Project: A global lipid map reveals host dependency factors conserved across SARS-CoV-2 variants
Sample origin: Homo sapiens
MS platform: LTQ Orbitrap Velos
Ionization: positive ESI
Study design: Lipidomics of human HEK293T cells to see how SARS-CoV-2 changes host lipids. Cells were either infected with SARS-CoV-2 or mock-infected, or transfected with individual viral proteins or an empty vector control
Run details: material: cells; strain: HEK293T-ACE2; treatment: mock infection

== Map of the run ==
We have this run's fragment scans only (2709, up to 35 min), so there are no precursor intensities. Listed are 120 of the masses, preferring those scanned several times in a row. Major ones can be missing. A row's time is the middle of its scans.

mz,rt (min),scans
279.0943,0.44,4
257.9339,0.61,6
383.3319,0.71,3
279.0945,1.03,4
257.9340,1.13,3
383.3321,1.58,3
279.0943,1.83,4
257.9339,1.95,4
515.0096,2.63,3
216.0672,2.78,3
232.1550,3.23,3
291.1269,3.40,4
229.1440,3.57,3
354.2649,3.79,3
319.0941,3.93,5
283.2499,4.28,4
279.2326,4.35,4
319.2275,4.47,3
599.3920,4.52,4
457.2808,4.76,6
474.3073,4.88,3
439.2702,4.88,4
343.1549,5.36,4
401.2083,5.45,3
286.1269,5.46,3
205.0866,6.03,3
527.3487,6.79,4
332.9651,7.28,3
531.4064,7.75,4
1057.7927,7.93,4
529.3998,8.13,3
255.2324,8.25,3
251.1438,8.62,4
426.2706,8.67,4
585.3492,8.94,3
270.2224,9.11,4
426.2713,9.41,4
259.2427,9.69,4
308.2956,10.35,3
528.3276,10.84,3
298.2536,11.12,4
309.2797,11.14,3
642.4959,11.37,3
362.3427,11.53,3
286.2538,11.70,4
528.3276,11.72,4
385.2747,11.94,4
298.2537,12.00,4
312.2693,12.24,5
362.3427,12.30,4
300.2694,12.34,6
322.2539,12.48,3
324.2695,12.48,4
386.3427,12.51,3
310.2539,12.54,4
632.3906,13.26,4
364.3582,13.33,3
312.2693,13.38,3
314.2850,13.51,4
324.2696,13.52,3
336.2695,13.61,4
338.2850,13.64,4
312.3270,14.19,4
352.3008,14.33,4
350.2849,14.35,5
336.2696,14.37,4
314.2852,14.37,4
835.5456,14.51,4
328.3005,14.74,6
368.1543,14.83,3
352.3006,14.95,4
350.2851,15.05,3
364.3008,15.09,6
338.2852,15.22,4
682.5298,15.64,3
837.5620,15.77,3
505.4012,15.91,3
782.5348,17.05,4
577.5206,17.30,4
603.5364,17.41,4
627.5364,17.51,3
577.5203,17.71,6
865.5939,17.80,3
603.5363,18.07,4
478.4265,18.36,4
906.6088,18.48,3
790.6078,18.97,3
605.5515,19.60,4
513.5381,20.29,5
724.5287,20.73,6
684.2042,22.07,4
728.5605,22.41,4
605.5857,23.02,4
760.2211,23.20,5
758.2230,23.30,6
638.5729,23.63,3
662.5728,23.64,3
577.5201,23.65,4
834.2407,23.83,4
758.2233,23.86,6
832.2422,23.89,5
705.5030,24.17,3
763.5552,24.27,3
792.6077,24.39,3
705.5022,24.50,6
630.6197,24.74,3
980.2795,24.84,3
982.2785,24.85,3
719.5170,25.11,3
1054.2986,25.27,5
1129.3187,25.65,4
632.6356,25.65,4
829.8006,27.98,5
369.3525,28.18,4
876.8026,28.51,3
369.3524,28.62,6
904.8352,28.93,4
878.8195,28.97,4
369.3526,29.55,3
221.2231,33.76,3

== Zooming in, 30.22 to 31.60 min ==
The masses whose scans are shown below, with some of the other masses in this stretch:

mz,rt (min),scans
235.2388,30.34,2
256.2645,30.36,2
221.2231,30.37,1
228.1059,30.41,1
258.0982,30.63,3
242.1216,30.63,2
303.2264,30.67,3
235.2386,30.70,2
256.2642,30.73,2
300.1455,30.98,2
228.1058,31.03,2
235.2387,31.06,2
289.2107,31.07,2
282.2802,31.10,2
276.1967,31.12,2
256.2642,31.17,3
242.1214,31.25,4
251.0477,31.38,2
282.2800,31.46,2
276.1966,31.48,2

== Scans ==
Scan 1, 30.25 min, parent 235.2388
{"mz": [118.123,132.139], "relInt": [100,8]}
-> Ion formula probably C12H31N2O2+.
Assigned peaks: 132.139 = C7H18NO+; 118.123 = C6H16NO+

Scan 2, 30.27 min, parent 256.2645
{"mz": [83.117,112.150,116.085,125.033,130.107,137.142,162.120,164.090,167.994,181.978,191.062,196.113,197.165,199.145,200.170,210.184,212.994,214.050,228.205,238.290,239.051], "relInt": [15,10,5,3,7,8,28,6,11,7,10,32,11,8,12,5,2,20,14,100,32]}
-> Ion formula probably C16H34NO+. This scan alone may not settle the call. Some main peaks are unassigned, so the spectrum may be mixed.

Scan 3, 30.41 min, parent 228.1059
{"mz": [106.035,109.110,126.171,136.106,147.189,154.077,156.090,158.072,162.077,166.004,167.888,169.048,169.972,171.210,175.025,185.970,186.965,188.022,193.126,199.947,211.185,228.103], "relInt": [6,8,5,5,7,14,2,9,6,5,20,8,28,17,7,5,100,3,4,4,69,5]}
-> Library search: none. Formula: undetermined.

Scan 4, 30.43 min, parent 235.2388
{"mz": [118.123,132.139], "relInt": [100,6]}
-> Ion formula probably C12H31N2O2+. This scan alone may not settle the call.
Assigned peaks: 132.139 = C7H18NO+; 118.123 = C6H16NO+

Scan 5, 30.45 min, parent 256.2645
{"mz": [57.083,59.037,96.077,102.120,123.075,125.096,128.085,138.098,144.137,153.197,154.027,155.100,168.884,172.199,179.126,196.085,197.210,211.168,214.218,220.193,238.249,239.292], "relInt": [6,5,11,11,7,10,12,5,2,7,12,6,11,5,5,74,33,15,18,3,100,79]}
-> Ion formula probably C16H34NO+. This scan alone may not settle the call. Some main peaks are unassigned, so the spectrum may be mixed.

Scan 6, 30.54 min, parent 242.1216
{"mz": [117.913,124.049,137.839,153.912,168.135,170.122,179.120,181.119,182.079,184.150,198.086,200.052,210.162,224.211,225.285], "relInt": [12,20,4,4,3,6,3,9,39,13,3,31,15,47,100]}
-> Ion formula probably C12H20NO2S+. This scan alone may not settle the call. Some main peaks are unassigned, so the spectrum may be mixed.

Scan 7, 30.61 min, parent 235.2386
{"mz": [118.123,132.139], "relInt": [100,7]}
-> Ion formula probably C12H31N2O2+.
Assigned peaks: 132.139 = C7H18NO+; 118.123 = C6H16NO+

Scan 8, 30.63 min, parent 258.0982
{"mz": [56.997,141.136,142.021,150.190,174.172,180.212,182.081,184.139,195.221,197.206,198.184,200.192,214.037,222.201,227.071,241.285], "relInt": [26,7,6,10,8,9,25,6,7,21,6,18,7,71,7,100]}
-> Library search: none. Formula: undetermined. Low-mass fragments fit 56.997 C2HO2+.

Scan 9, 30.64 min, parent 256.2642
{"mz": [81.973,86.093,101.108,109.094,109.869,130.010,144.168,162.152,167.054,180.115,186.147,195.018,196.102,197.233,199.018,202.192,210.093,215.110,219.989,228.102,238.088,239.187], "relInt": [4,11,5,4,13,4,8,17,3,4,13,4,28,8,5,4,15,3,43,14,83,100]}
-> Composition C16H34NO+; not identified further. This scan alone may not settle the call. Some main peaks are unassigned, so the spectrum may be mixed.

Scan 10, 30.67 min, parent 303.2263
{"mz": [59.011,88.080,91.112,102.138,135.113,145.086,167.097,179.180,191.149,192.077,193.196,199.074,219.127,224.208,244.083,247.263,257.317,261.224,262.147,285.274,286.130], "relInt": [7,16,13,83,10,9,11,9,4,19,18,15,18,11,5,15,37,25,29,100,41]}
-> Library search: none. Formula: undetermined. Low-mass fragments fit 145.086 C7H13O3+, 135.113 C5H15N2O2+.

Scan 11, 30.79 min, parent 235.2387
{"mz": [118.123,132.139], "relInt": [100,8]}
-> Ion formula probably C12H31N2O2+.
Assigned peaks: 132.139 = C7H18NO+; 118.123 = C6H16NO+

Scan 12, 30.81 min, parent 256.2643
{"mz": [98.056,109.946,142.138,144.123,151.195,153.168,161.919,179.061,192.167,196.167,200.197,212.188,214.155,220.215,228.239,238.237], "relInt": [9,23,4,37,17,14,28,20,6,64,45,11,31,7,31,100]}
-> Composition C16H34NO+; not identified further. This scan alone may not settle the call. Some main peaks are unassigned, so the spectrum may be mixed.

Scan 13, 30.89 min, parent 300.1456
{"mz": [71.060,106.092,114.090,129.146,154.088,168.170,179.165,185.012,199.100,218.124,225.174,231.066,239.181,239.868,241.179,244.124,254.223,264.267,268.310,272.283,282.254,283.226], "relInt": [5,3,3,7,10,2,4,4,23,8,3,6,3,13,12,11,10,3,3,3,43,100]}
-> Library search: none. Formula: undetermined. Neutral losses: C6H10O4 to 154.088. Low-mass fragments fit 71.060 C3H7N2+.

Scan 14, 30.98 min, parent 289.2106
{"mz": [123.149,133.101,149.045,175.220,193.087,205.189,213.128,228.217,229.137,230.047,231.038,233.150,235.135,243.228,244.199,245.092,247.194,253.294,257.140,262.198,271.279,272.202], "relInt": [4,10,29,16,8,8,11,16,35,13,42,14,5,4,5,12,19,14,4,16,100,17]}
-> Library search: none. Formula: undetermined.

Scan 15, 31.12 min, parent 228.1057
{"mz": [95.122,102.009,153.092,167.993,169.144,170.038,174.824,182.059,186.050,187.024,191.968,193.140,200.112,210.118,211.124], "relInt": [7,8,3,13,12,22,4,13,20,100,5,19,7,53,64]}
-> Ion formula probably C11H18NO2S+. This scan alone may not settle the call. Some main peaks are unassigned, so the spectrum may be mixed.

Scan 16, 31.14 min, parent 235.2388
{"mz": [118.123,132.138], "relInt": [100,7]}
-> Ion formula probably C12H31N2O2+.
Assigned peaks: 132.138 = C7H18NO+; 118.123 = C6H16NO+

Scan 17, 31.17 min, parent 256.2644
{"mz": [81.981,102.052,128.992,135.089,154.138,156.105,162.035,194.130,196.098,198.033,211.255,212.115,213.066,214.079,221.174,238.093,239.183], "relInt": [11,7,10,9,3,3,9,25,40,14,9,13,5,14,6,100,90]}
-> Ion formula probably C16H34NO+. This scan alone may not settle the call. Some main peaks are unassigned, so the spectrum may be mixed.

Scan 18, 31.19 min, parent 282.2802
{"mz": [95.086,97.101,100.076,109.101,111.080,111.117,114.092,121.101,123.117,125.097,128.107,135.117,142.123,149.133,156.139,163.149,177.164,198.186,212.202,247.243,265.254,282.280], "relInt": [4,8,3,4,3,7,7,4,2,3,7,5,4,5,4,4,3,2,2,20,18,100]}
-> A weak lead: FA 18:1 amide, C18H35NO, [M+H]+.
Assigned peaks: 282.280 = precursor; 265.254 = C18H33O+ (loss of NH3); 247.243 = C18H31+ (loss of H2O + NH3); 212.202 = C13H26NO+ (loss of C5H10); 198.186 = C12H24NO+ (loss of C6H12); 156.139 = C9H18NO+; 149.133 = C11H17+; 142.123 = C8H16NO+; 135.117 = C10H15+; 128.107 = C7H14NO+; 125.097 = C8H13O+; 123.117 = C9H15+; 121.101 = C9H13+; 114.092 = C6H12NO+; 111.117 = C8H15+; 111.080 = C7H11O+; 109.101 = C8H13+; 100.076 = C5H10NO+; 97.101 = C7H13+; 95.086 = C7H11+

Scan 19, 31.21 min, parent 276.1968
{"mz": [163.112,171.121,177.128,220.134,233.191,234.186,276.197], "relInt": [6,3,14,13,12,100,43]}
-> Composition C17H26NO2+; not identified further.
Assigned peaks: 276.197 = precursor; 234.186 = C15H24NO+ (loss of C2H2O); 233.191 = C16H25O+ (loss of HNCO); 220.134 = C13H18NO2+ (loss of C4H8); 177.128 = C12H17O+ (loss of C5H9NO); 163.112 = C11H15O+

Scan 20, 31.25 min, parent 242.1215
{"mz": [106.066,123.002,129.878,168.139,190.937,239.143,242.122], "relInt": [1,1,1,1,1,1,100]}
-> Ion formula probably C12H20NO2S+. This scan alone may not settle the call.

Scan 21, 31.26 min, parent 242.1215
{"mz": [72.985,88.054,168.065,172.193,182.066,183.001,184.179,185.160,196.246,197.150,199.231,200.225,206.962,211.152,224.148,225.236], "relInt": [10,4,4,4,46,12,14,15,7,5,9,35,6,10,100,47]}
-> Ion formula probably C12H20NO2S+. This scan alone may not settle the call. Some main peaks are unassigned, so the spectrum may be mixed.

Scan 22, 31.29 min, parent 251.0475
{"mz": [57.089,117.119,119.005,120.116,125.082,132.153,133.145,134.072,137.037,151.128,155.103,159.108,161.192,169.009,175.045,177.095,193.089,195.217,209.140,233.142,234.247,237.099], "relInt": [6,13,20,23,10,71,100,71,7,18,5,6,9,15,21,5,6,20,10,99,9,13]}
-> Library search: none. Formula: undetermined. Neutral losses: C5H8O4 to 119.005.

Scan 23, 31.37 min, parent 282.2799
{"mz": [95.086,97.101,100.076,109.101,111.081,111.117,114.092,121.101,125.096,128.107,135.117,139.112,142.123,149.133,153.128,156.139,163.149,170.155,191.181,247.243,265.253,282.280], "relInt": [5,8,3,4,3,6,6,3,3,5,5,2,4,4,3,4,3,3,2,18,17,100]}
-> FA 18:1 amide, C18H35NO, [M+H]+ (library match). Double-bond position and branching are not determined. Class: fatty acid amide.
Assigned peaks: 282.280 = precursor; 265.253 = C18H33O+ (loss of NH3); 247.243 = C18H31+ (loss of H2O + NH3); 170.155 = C10H20NO+; 156.139 = C9H18NO+; 153.128 = C10H17O+; 149.133 = C11H17+; 142.123 = C8H16NO+; 139.112 = C9H15O+; 135.117 = C10H15+; 128.107 = C7H14NO+; 125.096 = C8H13O+; 121.101 = C9H13+; 114.092 = C6H12NO+; 111.117 = C8H15+; 111.081 = C7H11O+; 109.101 = C8H13+; 100.076 = C5H10NO+; 97.101 = C7H13+; 95.086 = C7H11+

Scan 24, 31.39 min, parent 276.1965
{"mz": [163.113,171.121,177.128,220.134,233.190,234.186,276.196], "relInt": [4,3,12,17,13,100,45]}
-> Composition C17H26NO2+; not identified further.
Assigned peaks: 276.196 = precursor; 234.186 = C15H24NO+ (loss of C2H2O); 233.190 = C16H25O+ (loss of HNCO); 220.134 = C13H18NO2+ (loss of C4H8); 177.128 = C12H17O+ (loss of C5H9NO); 163.113 = C11H15O+

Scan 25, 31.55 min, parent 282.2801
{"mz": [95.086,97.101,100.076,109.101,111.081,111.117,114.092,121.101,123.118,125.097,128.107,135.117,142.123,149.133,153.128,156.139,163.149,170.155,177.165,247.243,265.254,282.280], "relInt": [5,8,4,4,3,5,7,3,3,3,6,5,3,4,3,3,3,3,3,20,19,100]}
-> FA 18:1 amide, C18H35NO, [M+H]+ (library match). Class: fatty acid amide.
Assigned peaks: 282.280 = precursor; 265.254 = C18H33O+ (loss of NH3); 247.243 = C18H31+ (loss of H2O + NH3); 170.155 = C10H20NO+; 156.139 = C9H18NO+; 153.128 = C10H17O+; 149.133 = C11H17+; 142.123 = C8H16NO+; 135.117 = C10H15+; 128.107 = C7H14NO+; 125.097 = C8H13O+; 123.118 = C9H15+; 121.101 = C9H13+; 114.092 = C6H12NO+; 111.117 = C8H15+; 111.081 = C7H11O+; 109.101 = C8H13+; 100.076 = C5H10NO+; 97.101 = C7H13+; 95.086 = C7H11+

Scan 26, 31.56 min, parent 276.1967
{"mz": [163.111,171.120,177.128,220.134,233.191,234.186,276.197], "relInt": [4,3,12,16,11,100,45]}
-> Composition C17H26NO2+; not identified further.
Assigned peaks: 276.197 = precursor; 234.186 = C15H24NO+ (loss of C2H2O); 233.191 = C16H25O+ (loss of HNCO); 220.134 = C13H18NO2+ (loss of C4H8); 177.128 = C12H17O+ (loss of C5H9NO)

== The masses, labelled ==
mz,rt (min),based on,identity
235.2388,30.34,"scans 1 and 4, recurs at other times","tentatively C12H31N2O2+ (perhaps background, or a peak's tail)"
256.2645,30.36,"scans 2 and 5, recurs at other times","tentatively C16H34NO+ (the spectrum may be mixed) (perhaps background, or a peak's tail)"
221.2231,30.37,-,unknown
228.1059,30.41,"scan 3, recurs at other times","unknown (perhaps background, or a peak's tail)"
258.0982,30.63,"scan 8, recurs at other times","unknown (perhaps background, or a peak's tail)"
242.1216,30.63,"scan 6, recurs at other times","tentatively C12H20NO2S+ (the spectrum may be mixed) (perhaps background, or a peak's tail)"
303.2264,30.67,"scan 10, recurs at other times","unknown (perhaps background, or a peak's tail)"
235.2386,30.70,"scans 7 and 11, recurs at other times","tentatively C12H31N2O2+ (perhaps background, or a peak's tail)"
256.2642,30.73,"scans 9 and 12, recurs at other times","probably C16H34NO+ (the spectrum may be mixed) (perhaps background, or a peak's tail)"
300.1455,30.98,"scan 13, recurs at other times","unknown (perhaps background, or a peak's tail)"
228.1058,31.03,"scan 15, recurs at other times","tentatively C11H18NO2S+ (the spectrum may be mixed) (perhaps background, or a peak's tail)"
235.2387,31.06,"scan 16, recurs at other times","tentatively C12H31N2O2+ (perhaps background, or a peak's tail)"
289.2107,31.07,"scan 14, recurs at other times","unknown (perhaps background, or a peak's tail)"
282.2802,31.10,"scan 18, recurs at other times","tentatively FA 18:1 amide, C18H35NO [M+H]+, usually a lab contaminant (perhaps background, or a peak's tail)"
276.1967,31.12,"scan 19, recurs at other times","C17H26NO2+ (perhaps background, or a peak's tail)"
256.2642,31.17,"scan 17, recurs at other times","tentatively C16H34NO+ (the spectrum may be mixed) (perhaps background, or a peak's tail)"
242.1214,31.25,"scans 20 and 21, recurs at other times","tentatively C12H20NO2S+ (perhaps background, or a peak's tail)"
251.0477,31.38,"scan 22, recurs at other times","unknown (perhaps background, or a peak's tail)"
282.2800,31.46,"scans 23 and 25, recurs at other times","putatively FA 18:1 amide, C18H35NO [M+H]+, usually a lab contaminant (perhaps background, or a peak's tail)"
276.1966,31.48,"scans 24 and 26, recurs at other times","C17H26NO2+ (perhaps background, or a peak's tail)"